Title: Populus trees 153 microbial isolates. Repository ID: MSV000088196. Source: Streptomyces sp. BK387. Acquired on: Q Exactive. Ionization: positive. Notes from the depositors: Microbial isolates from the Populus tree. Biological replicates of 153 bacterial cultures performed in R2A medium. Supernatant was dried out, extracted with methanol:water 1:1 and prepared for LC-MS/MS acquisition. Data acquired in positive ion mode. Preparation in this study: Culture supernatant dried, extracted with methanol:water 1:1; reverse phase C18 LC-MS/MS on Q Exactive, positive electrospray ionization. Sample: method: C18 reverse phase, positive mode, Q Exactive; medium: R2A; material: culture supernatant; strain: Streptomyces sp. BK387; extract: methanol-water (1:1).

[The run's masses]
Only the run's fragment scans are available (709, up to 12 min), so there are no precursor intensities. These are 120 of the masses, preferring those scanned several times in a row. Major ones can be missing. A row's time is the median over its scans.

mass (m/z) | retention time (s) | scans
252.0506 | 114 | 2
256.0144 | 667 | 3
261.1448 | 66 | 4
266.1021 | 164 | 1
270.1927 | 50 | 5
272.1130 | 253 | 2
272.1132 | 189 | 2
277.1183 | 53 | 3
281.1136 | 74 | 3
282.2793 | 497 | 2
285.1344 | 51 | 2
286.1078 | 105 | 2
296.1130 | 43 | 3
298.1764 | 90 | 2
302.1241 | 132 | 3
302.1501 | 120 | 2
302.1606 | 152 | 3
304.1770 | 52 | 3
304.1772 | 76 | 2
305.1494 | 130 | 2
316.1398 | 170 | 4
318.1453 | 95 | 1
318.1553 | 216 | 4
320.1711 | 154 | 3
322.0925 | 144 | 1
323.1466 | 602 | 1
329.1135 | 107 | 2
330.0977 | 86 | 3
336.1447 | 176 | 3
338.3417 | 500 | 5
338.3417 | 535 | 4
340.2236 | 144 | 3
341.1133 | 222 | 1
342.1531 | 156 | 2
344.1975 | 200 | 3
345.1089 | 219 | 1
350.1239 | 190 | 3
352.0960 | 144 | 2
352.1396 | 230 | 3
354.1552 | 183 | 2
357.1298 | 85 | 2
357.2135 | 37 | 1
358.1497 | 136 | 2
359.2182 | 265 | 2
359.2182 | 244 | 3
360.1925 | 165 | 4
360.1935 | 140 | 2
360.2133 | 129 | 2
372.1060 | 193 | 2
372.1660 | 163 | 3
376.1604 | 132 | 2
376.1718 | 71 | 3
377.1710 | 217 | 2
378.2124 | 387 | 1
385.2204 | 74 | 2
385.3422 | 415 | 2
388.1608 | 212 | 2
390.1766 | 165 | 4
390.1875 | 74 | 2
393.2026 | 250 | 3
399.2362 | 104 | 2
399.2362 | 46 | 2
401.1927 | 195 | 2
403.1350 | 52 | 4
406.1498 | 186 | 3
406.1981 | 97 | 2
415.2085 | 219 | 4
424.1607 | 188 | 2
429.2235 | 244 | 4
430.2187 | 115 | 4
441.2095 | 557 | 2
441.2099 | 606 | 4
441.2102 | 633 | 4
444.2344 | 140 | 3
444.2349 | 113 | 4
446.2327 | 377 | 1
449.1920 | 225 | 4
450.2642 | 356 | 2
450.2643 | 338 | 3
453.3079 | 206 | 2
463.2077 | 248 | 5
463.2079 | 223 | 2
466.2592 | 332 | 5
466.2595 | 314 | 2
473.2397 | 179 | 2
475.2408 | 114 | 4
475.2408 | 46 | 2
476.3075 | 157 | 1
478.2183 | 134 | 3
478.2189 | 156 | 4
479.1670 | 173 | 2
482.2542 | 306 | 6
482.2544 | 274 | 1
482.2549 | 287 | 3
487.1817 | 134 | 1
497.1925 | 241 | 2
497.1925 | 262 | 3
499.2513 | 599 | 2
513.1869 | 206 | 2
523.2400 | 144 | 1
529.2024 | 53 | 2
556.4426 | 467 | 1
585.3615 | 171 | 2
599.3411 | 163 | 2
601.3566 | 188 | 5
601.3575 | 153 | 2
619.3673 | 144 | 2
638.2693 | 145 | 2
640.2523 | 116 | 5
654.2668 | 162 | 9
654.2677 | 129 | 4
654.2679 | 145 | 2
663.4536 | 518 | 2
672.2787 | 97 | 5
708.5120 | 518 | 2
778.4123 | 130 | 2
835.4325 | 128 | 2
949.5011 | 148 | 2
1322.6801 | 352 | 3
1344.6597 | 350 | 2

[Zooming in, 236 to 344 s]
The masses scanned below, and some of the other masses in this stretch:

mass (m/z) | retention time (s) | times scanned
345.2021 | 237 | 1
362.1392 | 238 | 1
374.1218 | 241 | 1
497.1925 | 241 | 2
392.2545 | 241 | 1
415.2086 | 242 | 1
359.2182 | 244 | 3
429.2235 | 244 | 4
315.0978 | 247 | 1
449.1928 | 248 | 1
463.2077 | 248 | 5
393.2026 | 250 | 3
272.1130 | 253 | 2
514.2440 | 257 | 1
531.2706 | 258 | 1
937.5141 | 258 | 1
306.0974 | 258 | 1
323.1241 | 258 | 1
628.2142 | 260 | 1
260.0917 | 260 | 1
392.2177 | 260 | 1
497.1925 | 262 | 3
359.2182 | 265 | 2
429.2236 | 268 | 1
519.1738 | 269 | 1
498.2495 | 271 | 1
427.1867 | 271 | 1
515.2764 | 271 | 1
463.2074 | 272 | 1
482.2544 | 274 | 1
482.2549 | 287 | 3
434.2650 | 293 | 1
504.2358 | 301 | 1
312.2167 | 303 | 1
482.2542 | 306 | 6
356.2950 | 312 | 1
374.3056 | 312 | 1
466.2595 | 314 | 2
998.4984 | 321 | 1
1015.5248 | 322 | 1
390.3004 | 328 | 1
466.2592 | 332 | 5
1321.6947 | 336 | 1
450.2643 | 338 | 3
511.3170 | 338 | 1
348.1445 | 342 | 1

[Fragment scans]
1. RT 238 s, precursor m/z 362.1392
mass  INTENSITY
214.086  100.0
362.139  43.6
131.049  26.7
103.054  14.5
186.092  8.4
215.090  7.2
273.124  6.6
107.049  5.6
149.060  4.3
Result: By mass alone: 107.049 C7H7O+, 103.054 C8H7+.

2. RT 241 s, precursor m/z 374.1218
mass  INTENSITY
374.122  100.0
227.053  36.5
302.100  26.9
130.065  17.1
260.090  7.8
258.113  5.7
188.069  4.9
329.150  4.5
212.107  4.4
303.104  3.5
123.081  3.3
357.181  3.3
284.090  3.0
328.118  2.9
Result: C17H21NNaO7+; most likely C17H21NO7 as [M+Na]+. No structure assigned. (p = 0.92). Likely class: Carboxylic acids and derivatives.
Annotated peaks: m/z 123.081 C8H11O+ | m/z 130.065 C9H8N+ | m/z 188.069 C9H11NNaO2+ (C8H10O5 lost) | m/z 212.107 C14H14NO+ (C3H7NaO6 lost) | m/z 227.053 C8H12NaO6+ (C9H9NO lost) | m/z 258.113 C15H16NO3+ (C2H5NaO4 lost) | m/z 260.090 C12H15NNaO4+ (C5H6O3 lost) | m/z 284.090 C14H15NNaO4+ (C3H6O3 lost) | m/z 302.100 C14H17NNaO5+ (C3H4O2 lost) | m/z 374.122 C17H21NNaO7+ precursor

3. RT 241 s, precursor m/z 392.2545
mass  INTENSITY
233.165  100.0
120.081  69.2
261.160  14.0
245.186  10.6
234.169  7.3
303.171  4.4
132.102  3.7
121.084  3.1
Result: [M+H]+ of C21H33N3O4; a weak lead is Phe-Leu-Leu, CC(C)CC(NC(=O)C(CC(C)C)NC(=O)C(N)Cc1ccccc1)C(=O)O or something close to it. (p = 0.53). Likely class: Polypeptides.
Annotated peaks: m/z 120.081 C8H10N+ | m/z 233.165 C14H21N2O+ (C7H13NO3 lost) | m/z 245.186 C12H25N2O3+ (C9H9NO lost) | m/z 261.160 C15H21N2O2+ (C6H13NO2 lost) | m/z 303.171 C17H23N2O3+ (C4H11NO lost)
Chance of each structure for C21H33N3O4 [M+H]+: 0.34 Phe-Leu-Leu, CC(C)CC(NC(=O)C(CC(C)C)NC(=O)C(N)Cc1ccccc1)C(=O)O | 0.14 Phe-Leu-Ile, CCC(C)C(NC(=O)C(CC(C)C)NC(=O)C(N)Cc1ccccc1)C(=O)O | 0.08 Phe-Ile-Leu, CCC(C)C(NC(=O)C(N)Cc1ccccc1)C(=O)NC(CC(C)C)C(=O)O | 0.05 Phe-Ile-Ile, CCC(C)C(NC(=O)C(NC(=O)C(N)Cc1ccccc1)C(C)CC)C(=O)O | 0.39 other

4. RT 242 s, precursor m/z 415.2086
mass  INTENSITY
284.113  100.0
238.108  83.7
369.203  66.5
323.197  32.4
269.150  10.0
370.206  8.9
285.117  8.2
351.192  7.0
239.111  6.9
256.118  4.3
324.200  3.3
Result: C19H31N2O8+; most likely C19H30N2O8 as [M+H]+. No structure assigned. (p = 0.86).
Annotated peaks: m/z 238.108 C12H16NO4+ (C7H15NO4 lost) | m/z 256.118 C12H18NO5+ (C7H13NO3 lost) | m/z 269.150 C13H21N2O4+ (C6H10O4 lost) | m/z 284.113 C13H18NO6+ (C6H13NO2 lost) | m/z 323.197 C17H27N2O4+ (C2H4O4 lost) | m/z 351.192 C18H27N2O5+ (CH2O2 + H2O lost) | m/z 369.203 C18H29N2O6+ (CH2O2 lost)

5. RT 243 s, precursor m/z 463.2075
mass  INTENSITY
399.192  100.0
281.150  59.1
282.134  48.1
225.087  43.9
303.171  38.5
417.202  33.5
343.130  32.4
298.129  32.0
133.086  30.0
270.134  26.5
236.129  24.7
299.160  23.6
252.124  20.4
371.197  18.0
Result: C23H31N2O8+; most likely C23H30N2O8 as [M+H]+. No structure assigned. (p = 0.86). Likely class: Carboxylic acids and derivatives.
Annotated peaks: m/z 133.086 C6H13O3+ | m/z 225.087 C10H13N2O4+ | m/z 236.129 C13H18NO3+ | m/z 252.124 C13H18NO4+ | m/z 270.134 C13H20NO5+ (C10H11NO3 lost) | m/z 281.150 C14H21N2O4+ (C9H10O4 lost) | m/z 282.134 C14H20NO5+ (C9H11NO3 lost) | m/z 298.129 C14H20NO6+ (C9H11NO2 lost) | m/z 299.160 C14H23N2O5+ (C9H8O3 lost) | m/z 303.171 C17H23N2O3+ (C6H8O5 lost) | m/z 343.130 C18H19N2O5+ (C5H12O3 lost) | m/z 371.197 C21H27N2O4+ (C2H4O4 lost) | m/z 399.192 C22H27N2O5+ (CH2O2 + H2O lost) | m/z 417.202 C22H29N2O6+ (CH2O2 lost)

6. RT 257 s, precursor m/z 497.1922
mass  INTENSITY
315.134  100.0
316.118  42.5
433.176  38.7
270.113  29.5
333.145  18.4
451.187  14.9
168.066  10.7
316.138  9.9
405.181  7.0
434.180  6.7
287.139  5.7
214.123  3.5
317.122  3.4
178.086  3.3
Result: C26H29N2O8+; most likely C26H28N2O8 as [M+H]+. No structure assigned. (p = 0.86). Likely class: Carboxylic acids and derivatives.
Annotated peaks: m/z 168.066 C8H10NO3+ | m/z 270.113 C16H16NO3+ | m/z 287.139 C16H19N2O3+ | m/z 315.134 C17H19N2O4+ (C9H10O4 lost) | m/z 316.118 C17H18NO5+ (C9H11NO3 lost) | m/z 333.145 C17H21N2O5+ (C9H8O3 lost) | m/z 405.181 C24H25N2O4+ (C2H4O4 lost) | m/z 433.176 C25H25N2O5+ (CH2O2 + H2O lost) | m/z 451.187 C25H27N2O6+ (CH2O2 lost)

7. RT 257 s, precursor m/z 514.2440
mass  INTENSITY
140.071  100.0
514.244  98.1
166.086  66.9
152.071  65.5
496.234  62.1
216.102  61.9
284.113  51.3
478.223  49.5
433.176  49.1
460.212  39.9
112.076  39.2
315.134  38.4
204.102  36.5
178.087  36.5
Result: Ion formula probably C28H36NO8+. (p = 0.82).
Annotated peaks: m/z 112.076 C6H10NO+ | m/z 140.071 C7H10NO2+ | m/z 152.071 C8H10NO2+ | m/z 166.086 C9H12NO2+ | m/z 178.087 C10H12NO2+ | m/z 204.102 C12H14NO2+ | m/z 216.102 C13H14NO2+ | m/z 284.113 C13H18NO6+ | m/z 460.212 C28H30NO5+ (3 H2O lost) | m/z 478.223 C28H32NO6+ (2 H2O lost) | m/z 496.234 C28H34NO7+ (H2O lost) | m/z 514.244 C28H36NO8+ precursor

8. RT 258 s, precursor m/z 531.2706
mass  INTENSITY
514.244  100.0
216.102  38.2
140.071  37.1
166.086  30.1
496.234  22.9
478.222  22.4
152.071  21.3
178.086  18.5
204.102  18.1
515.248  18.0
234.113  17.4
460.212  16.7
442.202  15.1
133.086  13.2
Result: C28H39N2O8+; most likely C28H35NO8 as [M+NH4]+. No structure assigned. (p = 0.98).
Annotated peaks: m/z 140.071 C7H10NO2+ | m/z 152.071 C8H10NO2+ | m/z 166.086 C9H12NO2+ | m/z 178.086 C10H12NO2+ | m/z 204.102 C12H14NO2+ | m/z 216.102 C13H14NO2+ | m/z 234.113 C13H16NO3+ | m/z 442.202 C28H28NO4+ | m/z 460.212 C28H30NO5+ | m/z 478.222 C28H32NO6+ (2 H2O + NH3 lost) | m/z 496.234 C28H34NO7+ (H2O + NH3 lost) | m/z 514.244 C28H36NO8+ (NH3 lost)

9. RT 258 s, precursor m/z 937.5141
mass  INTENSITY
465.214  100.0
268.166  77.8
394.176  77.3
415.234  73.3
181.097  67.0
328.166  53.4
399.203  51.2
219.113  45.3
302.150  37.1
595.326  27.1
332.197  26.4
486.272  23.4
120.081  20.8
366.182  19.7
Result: By mass alone: 120.081 C8H10N+. Often a marker: 120.081 (phenylalanine immonium); isomers are possible.

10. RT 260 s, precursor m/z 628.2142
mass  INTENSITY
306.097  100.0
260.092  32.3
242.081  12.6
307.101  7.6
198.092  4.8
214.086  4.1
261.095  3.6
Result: Ranked ion formulas (unconfirmed): C30H34N3O12+ 0.13.

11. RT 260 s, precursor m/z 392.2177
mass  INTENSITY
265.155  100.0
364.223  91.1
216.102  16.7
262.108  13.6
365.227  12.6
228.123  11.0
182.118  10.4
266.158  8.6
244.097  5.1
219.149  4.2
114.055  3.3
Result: Ion formula probably C20H30N3O5+. Another ion of the same compound would help confirm this. (p = 0.63).
Annotated peaks: m/z 182.118 C10H16NO2+ | m/z 216.102 C13H14NO2+ (C7H16N2O3 lost) | m/z 219.149 C13H19N2O+ (C7H11NO4 lost) | m/z 228.123 C11H18NO4+ (C9H12N2O lost) | m/z 244.097 C14H14NO3+ (C6H16N2O2 lost) | m/z 262.108 C14H16NO4+ (C6H14N2O lost) | m/z 265.155 C14H21N2O3+ (C6H9NO2 lost) | m/z 364.223 C19H30N3O4+ (CO lost)

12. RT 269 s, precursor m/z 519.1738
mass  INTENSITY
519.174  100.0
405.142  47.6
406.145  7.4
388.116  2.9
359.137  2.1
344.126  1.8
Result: C26H28N2NaO8+; most likely C26H28N2O8 as [M+Na]+. No structure assigned. (p = 0.97).
Annotated peaks: m/z 359.137 C20H20N2NaO3+ (C6H8O5 lost) | m/z 388.116 C21H19NNaO5+ (C5H9NO3 lost) | m/z 405.142 C21H22N2NaO5+ (C5H6O3 lost) | m/z 519.174 C26H28N2NaO8+ precursor

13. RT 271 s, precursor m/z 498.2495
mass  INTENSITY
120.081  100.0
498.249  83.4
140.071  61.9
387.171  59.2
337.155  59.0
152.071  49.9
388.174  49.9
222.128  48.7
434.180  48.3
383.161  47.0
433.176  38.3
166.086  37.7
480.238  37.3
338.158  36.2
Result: Neutral losses: H2O to 480.238. By mass alone: 152.071 C8H10NO2+, 140.071 C7H10NO2+, 120.081 C8H10N+. Often a marker: 120.081 (phenylalanine immonium); isomers are possible.

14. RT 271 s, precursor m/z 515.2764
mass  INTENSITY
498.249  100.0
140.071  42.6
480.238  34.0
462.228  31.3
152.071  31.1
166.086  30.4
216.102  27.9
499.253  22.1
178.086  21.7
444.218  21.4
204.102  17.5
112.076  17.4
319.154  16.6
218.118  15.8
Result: Ion formula probably C28H39N2O7+. (p = 0.70).
Annotated peaks: m/z 112.076 C6H10NO+ | m/z 140.071 C7H10NO2+ | m/z 152.071 C8H10NO2+ | m/z 166.086 C9H12NO2+ | m/z 178.086 C10H12NO2+ | m/z 204.102 C12H14NO2+ | m/z 216.102 C13H14NO2+ | m/z 218.118 C13H16NO2+ | m/z 319.154 C18H23O5+ (C10H16N2O2 lost) | m/z 444.218 C28H30NO4+ | m/z 462.228 C28H32NO5+ (2 H2O + NH3 lost) | m/z 480.238 C28H34NO6+ (H2O + NH3 lost) | m/z 498.249 C28H36NO7+ (NH3 lost)

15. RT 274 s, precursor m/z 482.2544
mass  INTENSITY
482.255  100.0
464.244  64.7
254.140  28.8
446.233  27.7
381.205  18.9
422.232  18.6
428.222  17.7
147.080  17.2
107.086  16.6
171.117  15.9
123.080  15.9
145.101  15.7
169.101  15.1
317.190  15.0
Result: Ion formula probably C28H36NO6+. This scan alone may not settle the call. (p = 0.64).
Annotated peaks: m/z 107.086 C8H11+ | m/z 123.080 C8H11O+ | m/z 145.101 C11H13+ | m/z 147.080 C10H11O+ | m/z 169.101 C13H13+ | m/z 171.117 C13H15+ | m/z 254.140 C13H20NO4+ | m/z 317.190 C23H25O+ (C5H11NO5 lost) | m/z 381.205 C24H29O4+ (C4H7NO2 lost) | m/z 422.232 C26H32NO4+ (C2H4O2 lost) | m/z 428.222 C28H30NO3+ (3 H2O lost) | m/z 446.233 C28H32NO4+ (2 H2O lost) | m/z 464.244 C28H34NO5+ (H2O lost) | m/z 482.255 C28H36NO6+ precursor

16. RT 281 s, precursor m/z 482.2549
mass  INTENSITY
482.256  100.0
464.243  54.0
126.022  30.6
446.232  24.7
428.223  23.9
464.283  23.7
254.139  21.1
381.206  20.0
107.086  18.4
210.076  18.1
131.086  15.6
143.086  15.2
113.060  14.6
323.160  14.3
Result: Ion formula probably C28H36NO6+. This scan alone may not settle the call. (p = 0.72).
Annotated peaks: m/z 107.086 C8H11+ | m/z 113.060 C6H9O2+ | m/z 131.086 C10H11+ | m/z 143.086 C11H11+ | m/z 210.076 C10H12NO4+ | m/z 254.139 C13H20NO4+ | m/z 381.206 C24H29O4+ (C4H7NO2 lost) | m/z 428.223 C28H30NO3+ (3 H2O lost) | m/z 446.232 C28H32NO4+ (2 H2O lost) | m/z 464.243 C28H34NO5+ (H2O lost) | m/z 482.256 C28H36NO6+ precursor

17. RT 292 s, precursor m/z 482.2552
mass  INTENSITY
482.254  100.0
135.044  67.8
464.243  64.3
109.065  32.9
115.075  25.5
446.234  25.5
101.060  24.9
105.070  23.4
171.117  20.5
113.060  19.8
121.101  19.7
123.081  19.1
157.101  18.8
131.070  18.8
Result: Ion formula probably C28H36NO6+. Another ion of the same compound would help confirm this. (p = 0.80).
Annotated peaks: m/z 101.060 C5H9O2+ | m/z 105.070 C8H9+ | m/z 109.065 C7H9O+ | m/z 113.060 C6H9O2+ | m/z 115.075 C6H11O2+ | m/z 121.101 C9H13+ | m/z 123.081 C8H11O+ | m/z 131.070 C6H11O3+ | m/z 135.044 C8H7O2+ | m/z 157.101 C12H13+ | m/z 171.117 C13H15+ | m/z 446.234 C28H32NO4+ (2 H2O lost) | m/z 464.243 C28H34NO5+ (H2O lost) | m/z 482.254 C28H36NO6+ precursor

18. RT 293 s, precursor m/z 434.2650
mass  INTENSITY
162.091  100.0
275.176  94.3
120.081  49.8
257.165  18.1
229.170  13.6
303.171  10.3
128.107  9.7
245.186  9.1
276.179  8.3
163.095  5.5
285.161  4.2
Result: C23H36N3O5+; most likely C23H35N3O5 as [M+H]+. No structure assigned. (p = 0.99).
Annotated peaks: m/z 120.081 C8H10N+ | m/z 128.107 C7H14NO+ | m/z 162.091 C10H12NO+ | m/z 229.170 C15H21N2+ | m/z 245.186 C12H25N2O3+ (C11H11NO2 lost) | m/z 257.165 C16H21N2O+ (C7H15NO4 lost) | m/z 275.176 C16H23N2O2+ (C7H13NO3 lost) | m/z 285.161 C17H21N2O2+ (C6H15NO3 lost) | m/z 303.171 C17H23N2O3+ (C6H13NO2 lost)

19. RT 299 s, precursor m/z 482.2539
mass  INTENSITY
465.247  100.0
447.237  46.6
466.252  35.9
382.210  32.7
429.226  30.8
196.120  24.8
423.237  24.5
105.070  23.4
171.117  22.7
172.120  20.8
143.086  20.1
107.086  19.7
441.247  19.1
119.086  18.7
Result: Ion formula probably C28H36NO6+. This scan alone may not settle the call.

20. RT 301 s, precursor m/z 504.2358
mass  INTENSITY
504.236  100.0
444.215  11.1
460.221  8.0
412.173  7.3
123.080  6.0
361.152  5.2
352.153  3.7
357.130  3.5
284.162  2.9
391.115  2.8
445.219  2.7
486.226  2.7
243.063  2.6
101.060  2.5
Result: Ion formula probably C28H35NNaO6+. (p = 0.81).
Annotated peaks: m/z 101.060 C5H9O2+ | m/z 123.080 C8H11O+ | m/z 243.063 C12H12NaO4+ | m/z 284.162 C16H23NNaO2+ | m/z 352.153 C19H23NNaO4+ (C9H12O2 lost) | m/z 357.130 C18H22NaO6+ (C10H13N lost) | m/z 361.152 C19H23NO6+• | m/z 391.115 C21H20NaO6+ (C7H15N lost) | m/z 412.173 C21H27NNaO6+ (C7H8 lost) | m/z 444.215 C26H31NNaO4+ (C2H4O2 lost) | m/z 460.221 C27H33NaO5+• | m/z 486.226 C28H33NNaO5+ (H2O lost) | m/z 504.236 C28H35NNaO6+ precursor

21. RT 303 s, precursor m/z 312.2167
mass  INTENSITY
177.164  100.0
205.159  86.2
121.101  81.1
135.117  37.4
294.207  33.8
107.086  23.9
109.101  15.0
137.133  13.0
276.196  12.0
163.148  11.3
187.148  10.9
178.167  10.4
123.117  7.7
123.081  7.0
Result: C17H30NO4+; most likely C17H29NO4 as [M+H]+. No structure assigned. (p = 0.83).
Annotated peaks: m/z 107.086 C8H11+ | m/z 109.101 C8H13+ | m/z 121.101 C9H13+ (C8H17NO4 lost) | m/z 123.081 C8H11O+ (C9H19NO3 lost) | m/z 123.117 C9H15+ (C8H15NO4 lost) | m/z 135.117 C10H15+ (C7H15NO4 lost) | m/z 137.133 C10H17+ (C7H13NO4 lost) | m/z 163.148 C12H19+ (C5H11NO4 lost) | m/z 177.164 C13H21+ (C4H9NO4 lost) | m/z 187.148 C14H19+ | m/z 205.159 C14H21O+ (C3H9NO3 lost) | m/z 276.196 C17H26NO2+ (2 H2O lost) | m/z 294.207 C17H28NO3+ (H2O lost)

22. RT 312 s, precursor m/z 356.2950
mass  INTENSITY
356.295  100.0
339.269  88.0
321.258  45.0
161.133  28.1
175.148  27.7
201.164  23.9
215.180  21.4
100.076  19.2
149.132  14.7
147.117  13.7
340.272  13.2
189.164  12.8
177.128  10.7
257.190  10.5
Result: The ion is C24H38NO+. (p = 0.96). Likely class: Steroids and steroid derivatives.
Annotated peaks: m/z 100.076 C5H10NO+ | m/z 147.117 C11H15+ | m/z 149.132 C11H17+ | m/z 161.133 C12H17+ (C12H21NO lost) | m/z 175.148 C13H19+ (C11H19NO lost) | m/z 177.128 C12H17O+ (C12H21N lost) | m/z 189.164 C14H21+ (C10H17NO lost) | m/z 201.164 C15H21+ (C9H17NO lost) | m/z 215.180 C16H23+ (C8H15NO lost) | m/z 257.190 C18H25O+ (C6H13N lost) | m/z 321.258 C24H33+ (H2O + NH3 lost) | m/z 339.269 C24H35O+ (NH3 lost) | m/z 356.295 C24H38NO+ precursor

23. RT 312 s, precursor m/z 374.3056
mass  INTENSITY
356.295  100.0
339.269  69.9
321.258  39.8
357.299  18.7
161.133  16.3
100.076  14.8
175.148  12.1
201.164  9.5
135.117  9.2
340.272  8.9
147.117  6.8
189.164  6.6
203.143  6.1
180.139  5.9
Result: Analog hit: glycodeoxycholic acid | CC(CCC(=O)NCC(=O)O)C1CCC2C3CCC4CC(O)CCC4(C)C3CC(O)C12C | [M+H-H2O]+ | delta -58.0055 | -C2H2O2. That gives C24H40NO2+. The scaffold is a hypothesis.
Annotated peaks: m/z 100.076 C5H10NO+ | m/z 135.117 C10H15+ | m/z 147.117 C11H15+ | m/z 161.133 C12H17+ | m/z 175.148 C13H19+ (C11H21NO2 lost) | m/z 189.164 C14H21+ (C10H19NO2 lost) | m/z 201.164 C15H21+ (C9H19NO2 lost) | m/z 203.143 C14H19O+ (C10H21NO lost) | m/z 321.258 C24H33+ (2 H2O + NH3 lost) | m/z 339.269 C24H35O+ (H2O + NH3 lost) | m/z 356.295 C24H38NO+ (H2O lost)

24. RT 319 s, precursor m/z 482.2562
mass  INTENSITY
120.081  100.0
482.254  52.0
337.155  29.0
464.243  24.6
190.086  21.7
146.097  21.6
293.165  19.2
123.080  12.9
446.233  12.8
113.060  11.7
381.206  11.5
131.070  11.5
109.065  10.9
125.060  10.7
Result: Ion formula probably C28H36NO6+. This scan alone may not settle the call. (p = 0.57).
Annotated peaks: m/z 109.065 C7H9O+ | m/z 113.060 C6H9O2+ | m/z 120.081 C8H10N+ | m/z 123.080 C8H11O+ | m/z 125.060 C7H9O2+ | m/z 131.070 C6H11O3+ | m/z 146.097 C10H12N+ | m/z 190.086 C11H12NO2+ | m/z 381.206 C24H29O4+ (C4H7NO2 lost) | m/z 446.233 C28H32NO4+ (2 H2O lost) | m/z 464.243 C28H34NO5+ (H2O lost) | m/z 482.254 C28H36NO6+ precursor

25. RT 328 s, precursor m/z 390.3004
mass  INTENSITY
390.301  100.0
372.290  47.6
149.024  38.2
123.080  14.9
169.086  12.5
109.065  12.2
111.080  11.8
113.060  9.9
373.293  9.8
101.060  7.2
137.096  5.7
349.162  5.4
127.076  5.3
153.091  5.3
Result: The ion is C24H40NO3+. (p = 0.99).
Annotated peaks: m/z 101.060 C5H9O2+ | m/z 109.065 C7H9O+ | m/z 111.080 C7H11O+ | m/z 113.060 C6H9O2+ | m/z 123.080 C8H11O+ | m/z 127.076 C7H11O2+ | m/z 137.096 C9H13O+ | m/z 149.024 C8H5O3+ | m/z 153.091 C9H13O2+ | m/z 169.086 C9H13O3+ | m/z 372.290 C24H38NO2+ (H2O lost) | m/z 390.301 C24H40NO3+ precursor

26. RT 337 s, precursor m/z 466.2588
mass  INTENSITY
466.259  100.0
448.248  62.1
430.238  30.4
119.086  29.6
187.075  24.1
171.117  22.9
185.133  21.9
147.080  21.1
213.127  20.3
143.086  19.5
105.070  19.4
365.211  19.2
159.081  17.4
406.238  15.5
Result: The ion is C28H36NO5+. (p = 1.00).
Annotated peaks: m/z 105.070 C8H9+ | m/z 119.086 C9H11+ | m/z 143.086 C11H11+ | m/z 147.080 C10H11O+ | m/z 159.081 C11H11O+ | m/z 171.117 C13H15+ | m/z 185.133 C14H17+ | m/z 187.075 C12H11O2+ | m/z 213.127 C15H17O+ | m/z 365.211 C24H29O3+ (C4H7NO2 lost) | m/z 406.238 C26H32NO3+ (C2H4O2 lost) | m/z 430.238 C28H32NO3+ (2 H2O lost) | m/z 448.248 C28H34NO4+ (H2O lost) | m/z 466.259 C28H36NO5+ precursor

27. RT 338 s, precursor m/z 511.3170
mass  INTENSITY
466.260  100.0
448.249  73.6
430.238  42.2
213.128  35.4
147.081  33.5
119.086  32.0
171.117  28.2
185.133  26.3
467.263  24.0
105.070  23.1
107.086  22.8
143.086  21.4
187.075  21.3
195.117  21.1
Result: Neutral losses: C2H7N to 466.260. Ranked ion formulas (unconfirmed): C30H43N2O5+ 0.51. Assuming C30H43N2O5+: peaks explained: 466.260 C28H36NO5+, 448.249 C28H34NO4+, 430.238 C28H32NO3+, 213.128 C15H17O+, 195.117 C15H15+, 187.075 C12H11O2+, 185.133 C14H17+, 171.117 C13H15+, 147.081 C10H11O+, 143.086 C11H11+, 119.086 C9H11+, 107.086 C8H11+, 105.070 C8H9+.

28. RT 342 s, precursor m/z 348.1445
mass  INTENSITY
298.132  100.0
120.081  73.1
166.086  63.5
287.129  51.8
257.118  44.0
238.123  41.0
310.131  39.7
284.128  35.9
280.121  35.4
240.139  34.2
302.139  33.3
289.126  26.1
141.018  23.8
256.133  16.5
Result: C18H22NO6+; most likely C18H21NO6 as [M+H]+. No structure assigned. (p = 0.91).
Annotated peaks: m/z 120.081 C8H10N+ | m/z 141.018 C6H5O4+ | m/z 166.086 C9H12NO2+ (C9H10O4 lost) | m/z 238.123 C16H16NO+ (C2H6O5 lost) | m/z 240.139 C16H18NO+ (C2H4O5 lost) | m/z 256.133 C16H18NO2+ (C2H4O4 lost) | m/z 257.118 C16H17O3+ (C2H5NO3 lost) | m/z 284.128 C17H18NO3+ (CH2O2 + H2O lost) | m/z 287.129 C17H19O4+ (CH3NO2 lost) | m/z 302.139 C17H20NO4+ (CH2O2 lost)

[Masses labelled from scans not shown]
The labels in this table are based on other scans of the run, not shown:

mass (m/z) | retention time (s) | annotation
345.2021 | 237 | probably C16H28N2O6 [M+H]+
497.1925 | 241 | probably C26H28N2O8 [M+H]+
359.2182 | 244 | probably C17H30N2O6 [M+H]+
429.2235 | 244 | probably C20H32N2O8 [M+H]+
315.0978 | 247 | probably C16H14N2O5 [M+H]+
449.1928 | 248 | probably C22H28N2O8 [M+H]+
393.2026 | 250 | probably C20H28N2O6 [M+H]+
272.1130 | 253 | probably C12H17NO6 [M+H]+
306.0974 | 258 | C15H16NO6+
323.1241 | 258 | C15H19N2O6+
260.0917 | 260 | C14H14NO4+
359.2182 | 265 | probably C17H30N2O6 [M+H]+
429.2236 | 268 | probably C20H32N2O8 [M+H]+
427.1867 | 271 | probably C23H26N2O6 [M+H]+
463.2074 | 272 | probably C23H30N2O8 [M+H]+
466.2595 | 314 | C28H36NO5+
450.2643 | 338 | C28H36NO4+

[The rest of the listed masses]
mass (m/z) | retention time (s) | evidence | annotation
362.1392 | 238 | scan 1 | unknown
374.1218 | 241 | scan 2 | probably C17H21NO7 [M+Na]+
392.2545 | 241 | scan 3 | tentatively Phe-Leu-Leu or an isomer, C21H33N3O4 [M+H]+
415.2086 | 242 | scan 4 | probably C19H30N2O8 [M+H]+
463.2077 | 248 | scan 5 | probably C23H30N2O8 [M+H]+
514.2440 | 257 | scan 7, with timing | probably [M+H]+ of the molecule that gives 531.2706 (C28H35NO8)
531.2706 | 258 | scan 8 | probably C28H35NO8 [M+NH4]+
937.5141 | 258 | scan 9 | unknown
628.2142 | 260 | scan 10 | unknown
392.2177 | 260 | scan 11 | tentatively C20H30N3O5+
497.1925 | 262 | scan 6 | probably C26H28N2O8 [M+H]+
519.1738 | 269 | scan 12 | probably C26H28N2O8 [M+Na]+
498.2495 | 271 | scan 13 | unknown
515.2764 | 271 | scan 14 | tentatively C28H39N2O7+
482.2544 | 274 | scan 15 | tentatively C28H36NO6+
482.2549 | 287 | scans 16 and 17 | tentatively C28H36NO6+
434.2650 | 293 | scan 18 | probably C23H35N3O5 [M+H]+
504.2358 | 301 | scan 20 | tentatively C28H35NNaO6+
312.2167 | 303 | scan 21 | probably C17H29NO4 [M+H]+
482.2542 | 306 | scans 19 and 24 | tentatively C28H36NO6+
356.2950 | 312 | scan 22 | C24H38NO+
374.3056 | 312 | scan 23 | C24H40NO2+
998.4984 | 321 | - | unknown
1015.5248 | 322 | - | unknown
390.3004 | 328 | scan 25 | C24H40NO3+
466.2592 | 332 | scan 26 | C28H36NO5+
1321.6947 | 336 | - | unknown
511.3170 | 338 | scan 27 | unknown
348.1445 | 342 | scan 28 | probably C18H21NO6 [M+H]+

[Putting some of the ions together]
- At 258 s, 2 masses probably come from one molecule, C28H35NO8: 531.2706 [M+NH4]+ and 514.2440 [M+H]+.